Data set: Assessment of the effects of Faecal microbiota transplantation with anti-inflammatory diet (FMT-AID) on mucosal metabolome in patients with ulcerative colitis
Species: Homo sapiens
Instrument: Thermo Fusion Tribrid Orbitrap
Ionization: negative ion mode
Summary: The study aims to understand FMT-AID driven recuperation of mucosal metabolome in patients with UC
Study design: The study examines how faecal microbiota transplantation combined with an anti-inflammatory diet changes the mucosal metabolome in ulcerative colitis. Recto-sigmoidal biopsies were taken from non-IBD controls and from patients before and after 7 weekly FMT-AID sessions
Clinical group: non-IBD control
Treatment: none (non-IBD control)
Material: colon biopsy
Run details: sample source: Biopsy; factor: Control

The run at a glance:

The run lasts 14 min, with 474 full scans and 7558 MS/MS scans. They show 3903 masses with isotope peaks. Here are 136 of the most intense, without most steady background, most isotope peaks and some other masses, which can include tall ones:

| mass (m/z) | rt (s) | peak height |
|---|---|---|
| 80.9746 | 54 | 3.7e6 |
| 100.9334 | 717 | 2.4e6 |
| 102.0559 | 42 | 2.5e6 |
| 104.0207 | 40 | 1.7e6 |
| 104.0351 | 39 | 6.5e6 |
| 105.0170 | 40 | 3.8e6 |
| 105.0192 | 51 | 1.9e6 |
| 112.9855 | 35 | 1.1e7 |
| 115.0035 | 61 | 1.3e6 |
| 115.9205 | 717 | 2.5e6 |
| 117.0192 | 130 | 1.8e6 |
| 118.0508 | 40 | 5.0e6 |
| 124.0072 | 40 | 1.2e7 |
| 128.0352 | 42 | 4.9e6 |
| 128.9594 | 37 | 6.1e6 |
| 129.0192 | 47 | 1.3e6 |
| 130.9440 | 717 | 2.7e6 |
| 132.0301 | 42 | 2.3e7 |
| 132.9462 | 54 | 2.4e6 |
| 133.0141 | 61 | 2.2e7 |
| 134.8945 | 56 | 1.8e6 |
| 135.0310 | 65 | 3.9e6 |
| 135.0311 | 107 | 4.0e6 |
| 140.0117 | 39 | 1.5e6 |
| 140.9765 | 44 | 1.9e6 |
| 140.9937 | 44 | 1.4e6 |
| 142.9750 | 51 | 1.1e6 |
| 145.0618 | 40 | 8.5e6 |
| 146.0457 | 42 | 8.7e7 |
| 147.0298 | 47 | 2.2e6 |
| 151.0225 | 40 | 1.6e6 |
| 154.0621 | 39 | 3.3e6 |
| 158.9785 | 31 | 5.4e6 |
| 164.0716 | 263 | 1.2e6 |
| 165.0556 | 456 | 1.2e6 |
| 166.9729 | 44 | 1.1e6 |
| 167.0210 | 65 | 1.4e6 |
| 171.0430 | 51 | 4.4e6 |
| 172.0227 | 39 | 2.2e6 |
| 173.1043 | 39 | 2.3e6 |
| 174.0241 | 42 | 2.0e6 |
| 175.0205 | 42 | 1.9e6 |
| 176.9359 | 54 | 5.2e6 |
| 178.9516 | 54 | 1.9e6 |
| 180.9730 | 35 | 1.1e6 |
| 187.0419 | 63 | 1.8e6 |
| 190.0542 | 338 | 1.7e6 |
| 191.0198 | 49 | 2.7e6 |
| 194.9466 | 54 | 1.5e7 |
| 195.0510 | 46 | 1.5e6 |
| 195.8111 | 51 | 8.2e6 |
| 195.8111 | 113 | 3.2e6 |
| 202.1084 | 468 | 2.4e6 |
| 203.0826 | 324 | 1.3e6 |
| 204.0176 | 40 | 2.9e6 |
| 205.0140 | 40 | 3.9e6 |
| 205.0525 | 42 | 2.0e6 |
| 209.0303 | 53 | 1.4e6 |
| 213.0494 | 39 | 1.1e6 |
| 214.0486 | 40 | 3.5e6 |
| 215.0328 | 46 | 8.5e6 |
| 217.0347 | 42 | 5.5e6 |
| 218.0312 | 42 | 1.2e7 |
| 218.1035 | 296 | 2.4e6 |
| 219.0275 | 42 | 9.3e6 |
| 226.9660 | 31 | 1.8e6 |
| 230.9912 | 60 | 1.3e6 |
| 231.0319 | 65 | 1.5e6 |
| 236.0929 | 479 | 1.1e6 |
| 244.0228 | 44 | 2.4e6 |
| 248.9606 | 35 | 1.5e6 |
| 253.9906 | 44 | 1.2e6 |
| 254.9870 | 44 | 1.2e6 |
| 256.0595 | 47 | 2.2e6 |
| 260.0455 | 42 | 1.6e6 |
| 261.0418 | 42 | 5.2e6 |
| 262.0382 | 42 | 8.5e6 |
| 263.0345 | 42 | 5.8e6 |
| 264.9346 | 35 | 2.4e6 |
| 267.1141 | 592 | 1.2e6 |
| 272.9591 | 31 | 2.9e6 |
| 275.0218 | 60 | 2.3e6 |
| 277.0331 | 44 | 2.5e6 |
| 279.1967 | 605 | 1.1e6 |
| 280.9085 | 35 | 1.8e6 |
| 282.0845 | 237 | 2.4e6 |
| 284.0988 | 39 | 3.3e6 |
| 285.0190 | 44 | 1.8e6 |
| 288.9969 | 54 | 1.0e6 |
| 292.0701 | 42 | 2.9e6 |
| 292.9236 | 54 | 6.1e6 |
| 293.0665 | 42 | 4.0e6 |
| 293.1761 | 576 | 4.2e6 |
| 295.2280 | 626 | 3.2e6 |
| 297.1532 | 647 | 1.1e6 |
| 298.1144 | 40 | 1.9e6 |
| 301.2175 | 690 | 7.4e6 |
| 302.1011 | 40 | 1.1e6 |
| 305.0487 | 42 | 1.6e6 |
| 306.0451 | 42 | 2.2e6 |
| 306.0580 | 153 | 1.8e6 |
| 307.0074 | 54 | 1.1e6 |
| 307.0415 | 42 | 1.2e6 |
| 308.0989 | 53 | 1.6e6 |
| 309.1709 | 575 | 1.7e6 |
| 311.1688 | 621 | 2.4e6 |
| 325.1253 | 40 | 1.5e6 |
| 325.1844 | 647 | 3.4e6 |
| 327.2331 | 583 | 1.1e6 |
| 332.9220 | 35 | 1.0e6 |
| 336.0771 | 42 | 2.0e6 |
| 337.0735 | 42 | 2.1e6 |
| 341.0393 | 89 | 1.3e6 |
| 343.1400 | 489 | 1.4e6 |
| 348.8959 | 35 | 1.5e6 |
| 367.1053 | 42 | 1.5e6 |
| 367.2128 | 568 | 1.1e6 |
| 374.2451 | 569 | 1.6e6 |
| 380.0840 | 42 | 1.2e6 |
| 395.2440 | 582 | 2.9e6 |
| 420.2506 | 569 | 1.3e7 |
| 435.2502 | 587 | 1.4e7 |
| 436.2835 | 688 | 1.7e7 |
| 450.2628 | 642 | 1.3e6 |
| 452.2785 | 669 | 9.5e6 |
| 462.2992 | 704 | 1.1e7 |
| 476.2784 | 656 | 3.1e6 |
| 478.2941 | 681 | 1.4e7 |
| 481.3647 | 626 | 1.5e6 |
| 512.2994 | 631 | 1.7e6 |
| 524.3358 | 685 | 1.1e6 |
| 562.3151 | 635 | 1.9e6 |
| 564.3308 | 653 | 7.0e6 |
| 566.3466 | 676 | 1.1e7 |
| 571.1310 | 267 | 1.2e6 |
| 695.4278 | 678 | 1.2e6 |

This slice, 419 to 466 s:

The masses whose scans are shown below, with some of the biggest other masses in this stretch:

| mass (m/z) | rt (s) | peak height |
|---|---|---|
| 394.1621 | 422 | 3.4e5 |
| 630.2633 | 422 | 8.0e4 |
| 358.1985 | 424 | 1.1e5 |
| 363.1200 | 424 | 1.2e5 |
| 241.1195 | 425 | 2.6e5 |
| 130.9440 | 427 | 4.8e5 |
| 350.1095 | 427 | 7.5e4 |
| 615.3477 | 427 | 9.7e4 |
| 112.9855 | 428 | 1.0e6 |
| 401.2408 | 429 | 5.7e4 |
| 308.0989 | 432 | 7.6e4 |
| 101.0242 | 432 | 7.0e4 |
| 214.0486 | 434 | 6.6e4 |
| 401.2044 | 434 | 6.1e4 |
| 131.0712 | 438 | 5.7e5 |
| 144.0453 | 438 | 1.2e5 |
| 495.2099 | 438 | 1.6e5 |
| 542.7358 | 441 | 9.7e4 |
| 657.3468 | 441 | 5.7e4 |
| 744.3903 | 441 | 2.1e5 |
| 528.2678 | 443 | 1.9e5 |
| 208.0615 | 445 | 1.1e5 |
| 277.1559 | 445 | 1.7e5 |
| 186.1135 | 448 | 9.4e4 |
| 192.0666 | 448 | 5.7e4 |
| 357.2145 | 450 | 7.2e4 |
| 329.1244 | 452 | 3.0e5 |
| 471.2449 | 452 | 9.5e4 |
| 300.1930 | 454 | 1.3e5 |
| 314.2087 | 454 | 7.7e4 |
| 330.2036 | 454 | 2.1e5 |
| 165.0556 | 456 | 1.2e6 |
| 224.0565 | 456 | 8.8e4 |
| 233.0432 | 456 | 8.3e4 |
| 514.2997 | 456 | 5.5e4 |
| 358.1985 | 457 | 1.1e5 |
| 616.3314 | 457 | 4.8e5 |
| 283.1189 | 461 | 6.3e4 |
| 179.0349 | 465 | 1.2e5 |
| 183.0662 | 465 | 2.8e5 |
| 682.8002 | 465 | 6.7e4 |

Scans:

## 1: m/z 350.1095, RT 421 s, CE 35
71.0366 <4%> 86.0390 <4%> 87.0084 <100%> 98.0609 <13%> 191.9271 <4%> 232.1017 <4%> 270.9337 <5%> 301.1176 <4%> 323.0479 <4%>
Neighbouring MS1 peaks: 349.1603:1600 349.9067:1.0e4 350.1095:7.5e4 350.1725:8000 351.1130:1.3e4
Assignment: C13H20NO10-; most likely C13H21NO10 as [M-H]-. No structure assigned. This scan alone may not settle the call. (p = 0.86).
Chance of each structure for C13H21NO10 [M-H]-:
0.35 N-Acetyl-9-O-acetylneuraminic acid, CC(=O)NC1C(O)CC(O)(C(=O)O)OC1C(O)C(O)COC(C)=O
0.10 7-O-Acetyl-N-acetylneuraminic acid, CC(=O)NC1C(O)CC(O)(C(=O)O)OC1C(OC(C)=O)C(O)CO
0.06 CC(=O)NC1C(OC(C)=O)CC(O)(C(=O)O)OC1C(O)C(O)CO
0.49 something else
Assigned peaks:
87.0084: C3H3O3-
98.0609: C5H8NO-

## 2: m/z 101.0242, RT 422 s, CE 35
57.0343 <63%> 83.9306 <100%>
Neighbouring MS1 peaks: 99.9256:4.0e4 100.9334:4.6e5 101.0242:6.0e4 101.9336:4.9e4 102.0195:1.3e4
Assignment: Ion formula C4H5O3-; adduct and structure open. May be an in-source fragment. The spectrum may be mixed.

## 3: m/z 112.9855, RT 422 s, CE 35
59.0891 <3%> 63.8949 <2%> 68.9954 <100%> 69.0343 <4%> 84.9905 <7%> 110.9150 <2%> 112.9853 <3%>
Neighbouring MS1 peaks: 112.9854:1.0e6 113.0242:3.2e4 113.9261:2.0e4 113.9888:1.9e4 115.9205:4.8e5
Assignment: Likely Trifluoroacetic acid, O=C(O)C(F)(F)F (C2HF3O2, [M-H]-). (p = 0.81).
Chance of each structure for C2HF3O2 [M-H]-:
0.81 Trifluoroacetic acid, O=C(O)C(F)(F)F
0.19 something else
Assigned peaks:
68.9954: CF3- loss of CO2
84.9905: CF3O- loss of CO
112.9853: precursor

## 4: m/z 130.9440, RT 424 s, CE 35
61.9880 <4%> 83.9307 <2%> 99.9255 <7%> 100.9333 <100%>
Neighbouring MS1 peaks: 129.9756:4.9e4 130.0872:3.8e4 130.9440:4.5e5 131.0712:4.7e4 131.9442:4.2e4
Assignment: Likely inorganic or metal-containing ion. (p = 0.80)

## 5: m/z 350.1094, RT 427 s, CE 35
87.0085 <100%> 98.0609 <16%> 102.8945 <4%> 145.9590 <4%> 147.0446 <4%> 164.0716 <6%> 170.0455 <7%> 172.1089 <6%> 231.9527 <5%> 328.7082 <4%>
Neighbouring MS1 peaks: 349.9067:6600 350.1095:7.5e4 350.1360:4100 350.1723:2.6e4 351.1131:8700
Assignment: C13H20NO10-; most likely C13H21NO10 as [M-H]-. No structure assigned. (p = 0.93).
Chance of each structure for C13H21NO10 [M-H]-:
0.47 N-Acetyl-9-O-acetylneuraminic acid, CC(=O)NC1C(O)CC(O)(C(=O)O)OC1C(O)C(O)COC(C)=O
0.10 7-O-Acetyl-N-acetylneuraminic acid, CC(=O)NC1C(O)CC(O)(C(=O)O)OC1C(OC(C)=O)C(O)CO
0.05 CC(=O)NC(C(O)CC(=O)C(=O)O)C(O)C(O)C(O)COC(C)=O
0.04 CC(=O)NC1C(O)CC(O)(C(=O)O)OC1C(O)C(CO)OC(C)=O
0.03 CC(=O)NC1C(OC(C)=O)CC(O)(C(=O)O)OC1C(O)C(O)CO
0.31 something else
Assigned peaks:
87.0085: C3H3O3-
98.0609: C5H8NO-
147.0446: C9H7O2-
164.0716: C9H10NO2-
170.0455: C7H8NO4-

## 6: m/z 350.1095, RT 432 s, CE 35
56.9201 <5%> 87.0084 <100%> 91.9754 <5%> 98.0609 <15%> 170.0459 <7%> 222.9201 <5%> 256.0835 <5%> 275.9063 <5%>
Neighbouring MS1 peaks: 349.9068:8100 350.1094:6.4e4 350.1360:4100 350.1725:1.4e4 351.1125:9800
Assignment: C13H20NO10-; most likely C13H21NO10 as [M-H]-. No structure assigned. (p = 0.93). Class: Organooxygen compounds.
Chance of each structure for C13H21NO10 [M-H]-:
0.49 N-Acetyl-9-O-acetylneuraminic acid, CC(=O)NC1C(O)CC(O)(C(=O)O)OC1C(O)C(O)COC(C)=O
0.11 7-O-Acetyl-N-acetylneuraminic acid, CC(=O)NC1C(O)CC(O)(C(=O)O)OC1C(OC(C)=O)C(O)CO
0.06 CC(=O)NC1C(OC(C)=O)CC(O)(C(=O)O)OC1C(O)C(O)CO
0.04 CC(=O)NC1C(O)CC(O)(C(=O)O)OC1C(O)C(CO)OC(C)=O
0.30 something else
Assigned peaks:
87.0084: C3H3O3-
98.0609: C5H8NO-
170.0459: C7H8NO4-

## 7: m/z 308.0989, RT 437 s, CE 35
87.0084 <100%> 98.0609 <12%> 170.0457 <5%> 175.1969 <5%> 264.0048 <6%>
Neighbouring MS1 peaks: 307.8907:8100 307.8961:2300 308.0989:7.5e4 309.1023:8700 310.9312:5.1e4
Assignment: Ion formula C11H18NO9-; adduct and structure open. (p = 1.00).
Assigned peaks:
87.0084: C3H3O3-
98.0609: C5H8NO-
170.0457: C7H8NO4-

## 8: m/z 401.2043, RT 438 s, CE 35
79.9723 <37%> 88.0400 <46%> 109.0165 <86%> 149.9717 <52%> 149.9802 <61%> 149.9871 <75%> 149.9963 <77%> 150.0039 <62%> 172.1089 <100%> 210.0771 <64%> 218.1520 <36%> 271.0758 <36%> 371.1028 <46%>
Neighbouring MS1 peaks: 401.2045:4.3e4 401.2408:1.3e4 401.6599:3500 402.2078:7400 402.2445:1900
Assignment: Ion formula probably C17H29N4O7-. This scan alone may not settle the call. (p = 0.77).
Assigned peaks:
88.0400: C3H6NO2-
109.0165: C5H3NO2-•
150.0039: C3H4NO6-
172.1089: C7H14N3O2-
210.0771: C10H12NO4-

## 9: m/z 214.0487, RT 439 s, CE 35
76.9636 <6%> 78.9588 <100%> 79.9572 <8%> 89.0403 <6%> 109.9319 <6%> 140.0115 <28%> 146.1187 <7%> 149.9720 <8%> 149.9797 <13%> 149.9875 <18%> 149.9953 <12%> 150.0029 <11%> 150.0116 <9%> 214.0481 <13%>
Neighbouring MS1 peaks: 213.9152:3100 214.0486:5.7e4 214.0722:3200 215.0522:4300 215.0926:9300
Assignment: Ion formula C5H13NO6P-; adduct and structure open. This scan alone may not settle the call. (p = 0.97).
Assigned peaks:
78.9588: O3P-
140.0115: C2H7NO4P- loss of C3H6O2
149.9953: C3H5NO4P-
214.0481: precursor

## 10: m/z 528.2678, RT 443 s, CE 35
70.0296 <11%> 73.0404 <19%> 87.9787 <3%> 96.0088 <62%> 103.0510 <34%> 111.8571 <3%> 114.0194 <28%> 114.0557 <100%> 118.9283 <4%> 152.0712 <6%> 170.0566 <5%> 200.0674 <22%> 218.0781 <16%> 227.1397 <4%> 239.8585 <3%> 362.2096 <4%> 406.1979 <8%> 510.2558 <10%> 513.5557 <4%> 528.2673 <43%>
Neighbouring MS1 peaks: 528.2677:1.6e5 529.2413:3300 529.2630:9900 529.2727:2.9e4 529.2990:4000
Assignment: Losses from the precursor: H2O to 510.2558.

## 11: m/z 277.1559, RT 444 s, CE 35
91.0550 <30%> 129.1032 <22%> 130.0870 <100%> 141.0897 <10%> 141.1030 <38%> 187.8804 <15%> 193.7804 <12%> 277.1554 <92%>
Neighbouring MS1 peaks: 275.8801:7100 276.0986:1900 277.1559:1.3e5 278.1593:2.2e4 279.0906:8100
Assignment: Tentatively H-Phe-Leu-OH, CC(C)CC(NC(=O)C(N)Cc1ccccc1)C(=O)O or a related isomer (C15H22N2O3, [M-H]-). (p = 0.65).
Chance of each structure for C15H22N2O3 [M-H]-:
0.17 H-Phe-Leu-OH, CC(C)CC(NC(=O)C(N)Cc1ccccc1)C(=O)O
0.12 Phenylalanylisoleucine, CCC(C)C(NC(=O)C(N)Cc1ccccc1)C(=O)O
0.71 something else
Assigned peaks:
91.0550: C7H7-
129.1032: C6H13N2O-
130.0870: C6H12NO2-
141.1030: C7H13N2O-
277.1554: precursor

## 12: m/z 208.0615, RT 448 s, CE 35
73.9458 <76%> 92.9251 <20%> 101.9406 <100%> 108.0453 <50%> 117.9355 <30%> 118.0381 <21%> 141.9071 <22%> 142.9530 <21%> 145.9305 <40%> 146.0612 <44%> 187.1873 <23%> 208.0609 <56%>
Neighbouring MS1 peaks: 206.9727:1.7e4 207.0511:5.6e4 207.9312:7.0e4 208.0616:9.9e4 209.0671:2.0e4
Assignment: Ion formula probably C10H10NO4-. This scan alone may not settle the call. Some main peaks are unassigned, so the spectrum may be mixed.

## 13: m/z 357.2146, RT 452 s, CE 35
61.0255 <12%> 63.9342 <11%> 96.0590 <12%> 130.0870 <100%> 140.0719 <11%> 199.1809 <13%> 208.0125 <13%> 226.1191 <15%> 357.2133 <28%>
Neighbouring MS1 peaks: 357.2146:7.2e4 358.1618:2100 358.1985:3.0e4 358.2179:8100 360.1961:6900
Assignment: Ion formula probably C16H29N4O5-. (p = 0.74).
Chance of each structure for C16H30N4O5 [M-H]-:
0.19 Asn-Leu-Leu, CC(C)CC(NC(=O)C(CC(C)C)NC(=O)C(N)CC(N)=O)C(=O)O
0.07 Asn-Ile-Ile, CCC(C)C(NC(=O)C(NC(=O)C(N)CC(N)=O)C(C)CC)C(=O)O
0.06 Asn-Ile-Leu, CCC(C)C(NC(=O)C(N)CC(N)=O)C(=O)NC(CC(C)C)C(=O)O
0.68 something else
Assigned peaks:
130.0870: C6H12NO2-
140.0719: C7H10NO2-
199.1809: C11H23N2O-
226.1191: C10H16N3O3-
357.2133: precursor

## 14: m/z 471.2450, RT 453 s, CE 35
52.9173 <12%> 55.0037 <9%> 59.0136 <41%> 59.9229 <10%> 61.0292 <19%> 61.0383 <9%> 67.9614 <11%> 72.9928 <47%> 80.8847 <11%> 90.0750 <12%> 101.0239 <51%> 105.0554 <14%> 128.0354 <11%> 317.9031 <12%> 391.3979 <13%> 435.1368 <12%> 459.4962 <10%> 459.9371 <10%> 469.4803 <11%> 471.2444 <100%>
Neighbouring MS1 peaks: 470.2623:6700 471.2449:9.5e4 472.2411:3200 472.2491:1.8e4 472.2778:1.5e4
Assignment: Ranked ion formulas (unconfirmed): C20H39O12-, score 0.64. Assuming C20H39O12-: assigned ions: 105.0554 C4H9O3-, 101.0239 C4H5O3-, 72.9928 C2HO3-, 61.0292 C2H5O2-, 59.0136 C2H3O2-.

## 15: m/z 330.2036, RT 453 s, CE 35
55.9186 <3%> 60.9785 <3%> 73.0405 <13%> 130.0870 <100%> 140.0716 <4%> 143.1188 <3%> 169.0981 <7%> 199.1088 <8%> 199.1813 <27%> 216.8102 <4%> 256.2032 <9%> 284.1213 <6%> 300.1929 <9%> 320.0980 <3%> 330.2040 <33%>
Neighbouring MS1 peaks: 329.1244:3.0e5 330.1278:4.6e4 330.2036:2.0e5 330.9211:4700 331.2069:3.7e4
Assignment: C15H28N3O5-; most likely C15H29N3O5 as [M-H]-. No structure assigned. (p = 0.98).
Chance of each structure for C15H29N3O5 [M-H]-:
0.06 Ser-Leu-Leu, CC(C)CC(NC(=O)C(CC(C)C)NC(=O)C(N)CO)C(=O)O
0.05 Ser-Ile-Leu, CCC(C)C(NC(=O)C(N)CO)C(=O)NC(CC(C)C)C(=O)O
0.04 Ser-Ile-Ile, CCC(C)C(NC(=O)C(NC(=O)C(N)CO)C(C)CC)C(=O)O
0.04 Ser-Leu-Ile, CCC(C)C(NC(=O)C(CC(C)C)NC(=O)C(N)CO)C(=O)O
0.81 something else
Assigned peaks:
73.0405: C2H5N2O-
130.0870: C6H12NO2-
140.0716: C7H10NO2-
169.0981: C8H13N2O2-
199.1088: C9H15N2O3-
199.1813: C11H23N2O-
256.2032: C13H26N3O2- loss of C2H2O3
300.1929: C14H26N3O4- loss of CH2O
330.2040: precursor

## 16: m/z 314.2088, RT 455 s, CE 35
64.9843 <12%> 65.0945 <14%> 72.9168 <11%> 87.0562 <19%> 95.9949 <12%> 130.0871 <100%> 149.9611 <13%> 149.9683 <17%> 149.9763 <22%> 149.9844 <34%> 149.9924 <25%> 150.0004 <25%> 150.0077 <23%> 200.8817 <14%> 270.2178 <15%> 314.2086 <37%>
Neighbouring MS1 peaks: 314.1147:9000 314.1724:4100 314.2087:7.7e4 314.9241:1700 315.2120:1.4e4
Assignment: Losses from the precursor: CO2 to 270.2178.

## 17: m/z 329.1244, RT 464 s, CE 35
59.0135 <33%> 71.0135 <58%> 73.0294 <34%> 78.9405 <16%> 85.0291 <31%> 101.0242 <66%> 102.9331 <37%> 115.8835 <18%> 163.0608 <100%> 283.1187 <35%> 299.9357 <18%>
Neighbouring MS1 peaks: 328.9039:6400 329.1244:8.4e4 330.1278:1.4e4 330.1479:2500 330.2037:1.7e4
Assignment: Ion formula C15H21O8-; adduct and structure open. (p = 1.00).
Assigned peaks:
59.0135: C2H3O2-
71.0135: C3H3O2-
73.0294: C3H5O2-
85.0291: C4H5O2-
101.0242: C4H5O3-
163.0608: C6H11O5-
283.1187: C14H19O6- loss of CH2O2

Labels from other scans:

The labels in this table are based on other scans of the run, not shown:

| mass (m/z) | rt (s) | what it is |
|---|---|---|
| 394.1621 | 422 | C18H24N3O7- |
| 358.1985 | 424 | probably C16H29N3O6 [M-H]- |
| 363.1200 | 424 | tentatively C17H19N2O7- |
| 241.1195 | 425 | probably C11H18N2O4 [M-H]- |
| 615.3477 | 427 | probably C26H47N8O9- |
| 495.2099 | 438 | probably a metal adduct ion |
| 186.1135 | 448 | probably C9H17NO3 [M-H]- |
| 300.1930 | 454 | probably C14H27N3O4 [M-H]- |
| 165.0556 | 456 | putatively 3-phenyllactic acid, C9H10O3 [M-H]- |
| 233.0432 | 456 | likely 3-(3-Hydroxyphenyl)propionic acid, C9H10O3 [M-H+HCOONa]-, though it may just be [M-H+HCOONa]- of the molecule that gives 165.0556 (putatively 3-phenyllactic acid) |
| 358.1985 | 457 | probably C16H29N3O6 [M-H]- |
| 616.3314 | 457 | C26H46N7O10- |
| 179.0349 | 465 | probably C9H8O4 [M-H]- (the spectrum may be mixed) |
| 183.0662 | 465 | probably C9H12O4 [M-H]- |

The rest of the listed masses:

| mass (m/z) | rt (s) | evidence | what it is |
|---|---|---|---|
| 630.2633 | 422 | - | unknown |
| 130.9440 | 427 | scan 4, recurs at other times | probably an inorganic or metal-containing ion (perhaps background, or a peak's tail) |
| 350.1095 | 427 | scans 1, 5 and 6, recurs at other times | probably C13H21NO10 [M-H]- (perhaps background, or a peak's tail) |
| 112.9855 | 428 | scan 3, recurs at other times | likely Trifluoroacetic acid, C2HF3O2 [M-H]-, usually a lab contaminant (perhaps background, or a peak's tail) |
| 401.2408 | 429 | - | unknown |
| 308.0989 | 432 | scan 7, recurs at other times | C11H18NO9- (perhaps background, or a peak's tail) |
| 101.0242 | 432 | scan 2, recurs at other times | probably C4H5O3- (the spectrum may be mixed) (perhaps background, or a peak's tail) |
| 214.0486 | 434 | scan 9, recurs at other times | probably C5H13NO6P- (perhaps background, or a peak's tail) |
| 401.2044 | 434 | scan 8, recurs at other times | tentatively C17H29N4O7- (perhaps background, or a peak's tail) |
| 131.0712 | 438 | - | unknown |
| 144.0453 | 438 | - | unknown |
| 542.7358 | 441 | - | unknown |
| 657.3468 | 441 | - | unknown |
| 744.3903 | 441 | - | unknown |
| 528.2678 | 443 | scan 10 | unknown |
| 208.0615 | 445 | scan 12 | tentatively C10H10NO4- (the spectrum may be mixed) |
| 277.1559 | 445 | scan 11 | tentatively H-Phe-Leu-OH or an isomer, C15H22N2O3 [M-H]- |
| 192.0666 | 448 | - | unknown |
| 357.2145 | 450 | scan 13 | tentatively C16H29N4O5- |
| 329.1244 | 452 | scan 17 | C15H21O8- |
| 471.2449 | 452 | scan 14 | unknown |
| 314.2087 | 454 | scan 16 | unknown |
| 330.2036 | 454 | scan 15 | probably C15H29N3O5 [M-H]- |
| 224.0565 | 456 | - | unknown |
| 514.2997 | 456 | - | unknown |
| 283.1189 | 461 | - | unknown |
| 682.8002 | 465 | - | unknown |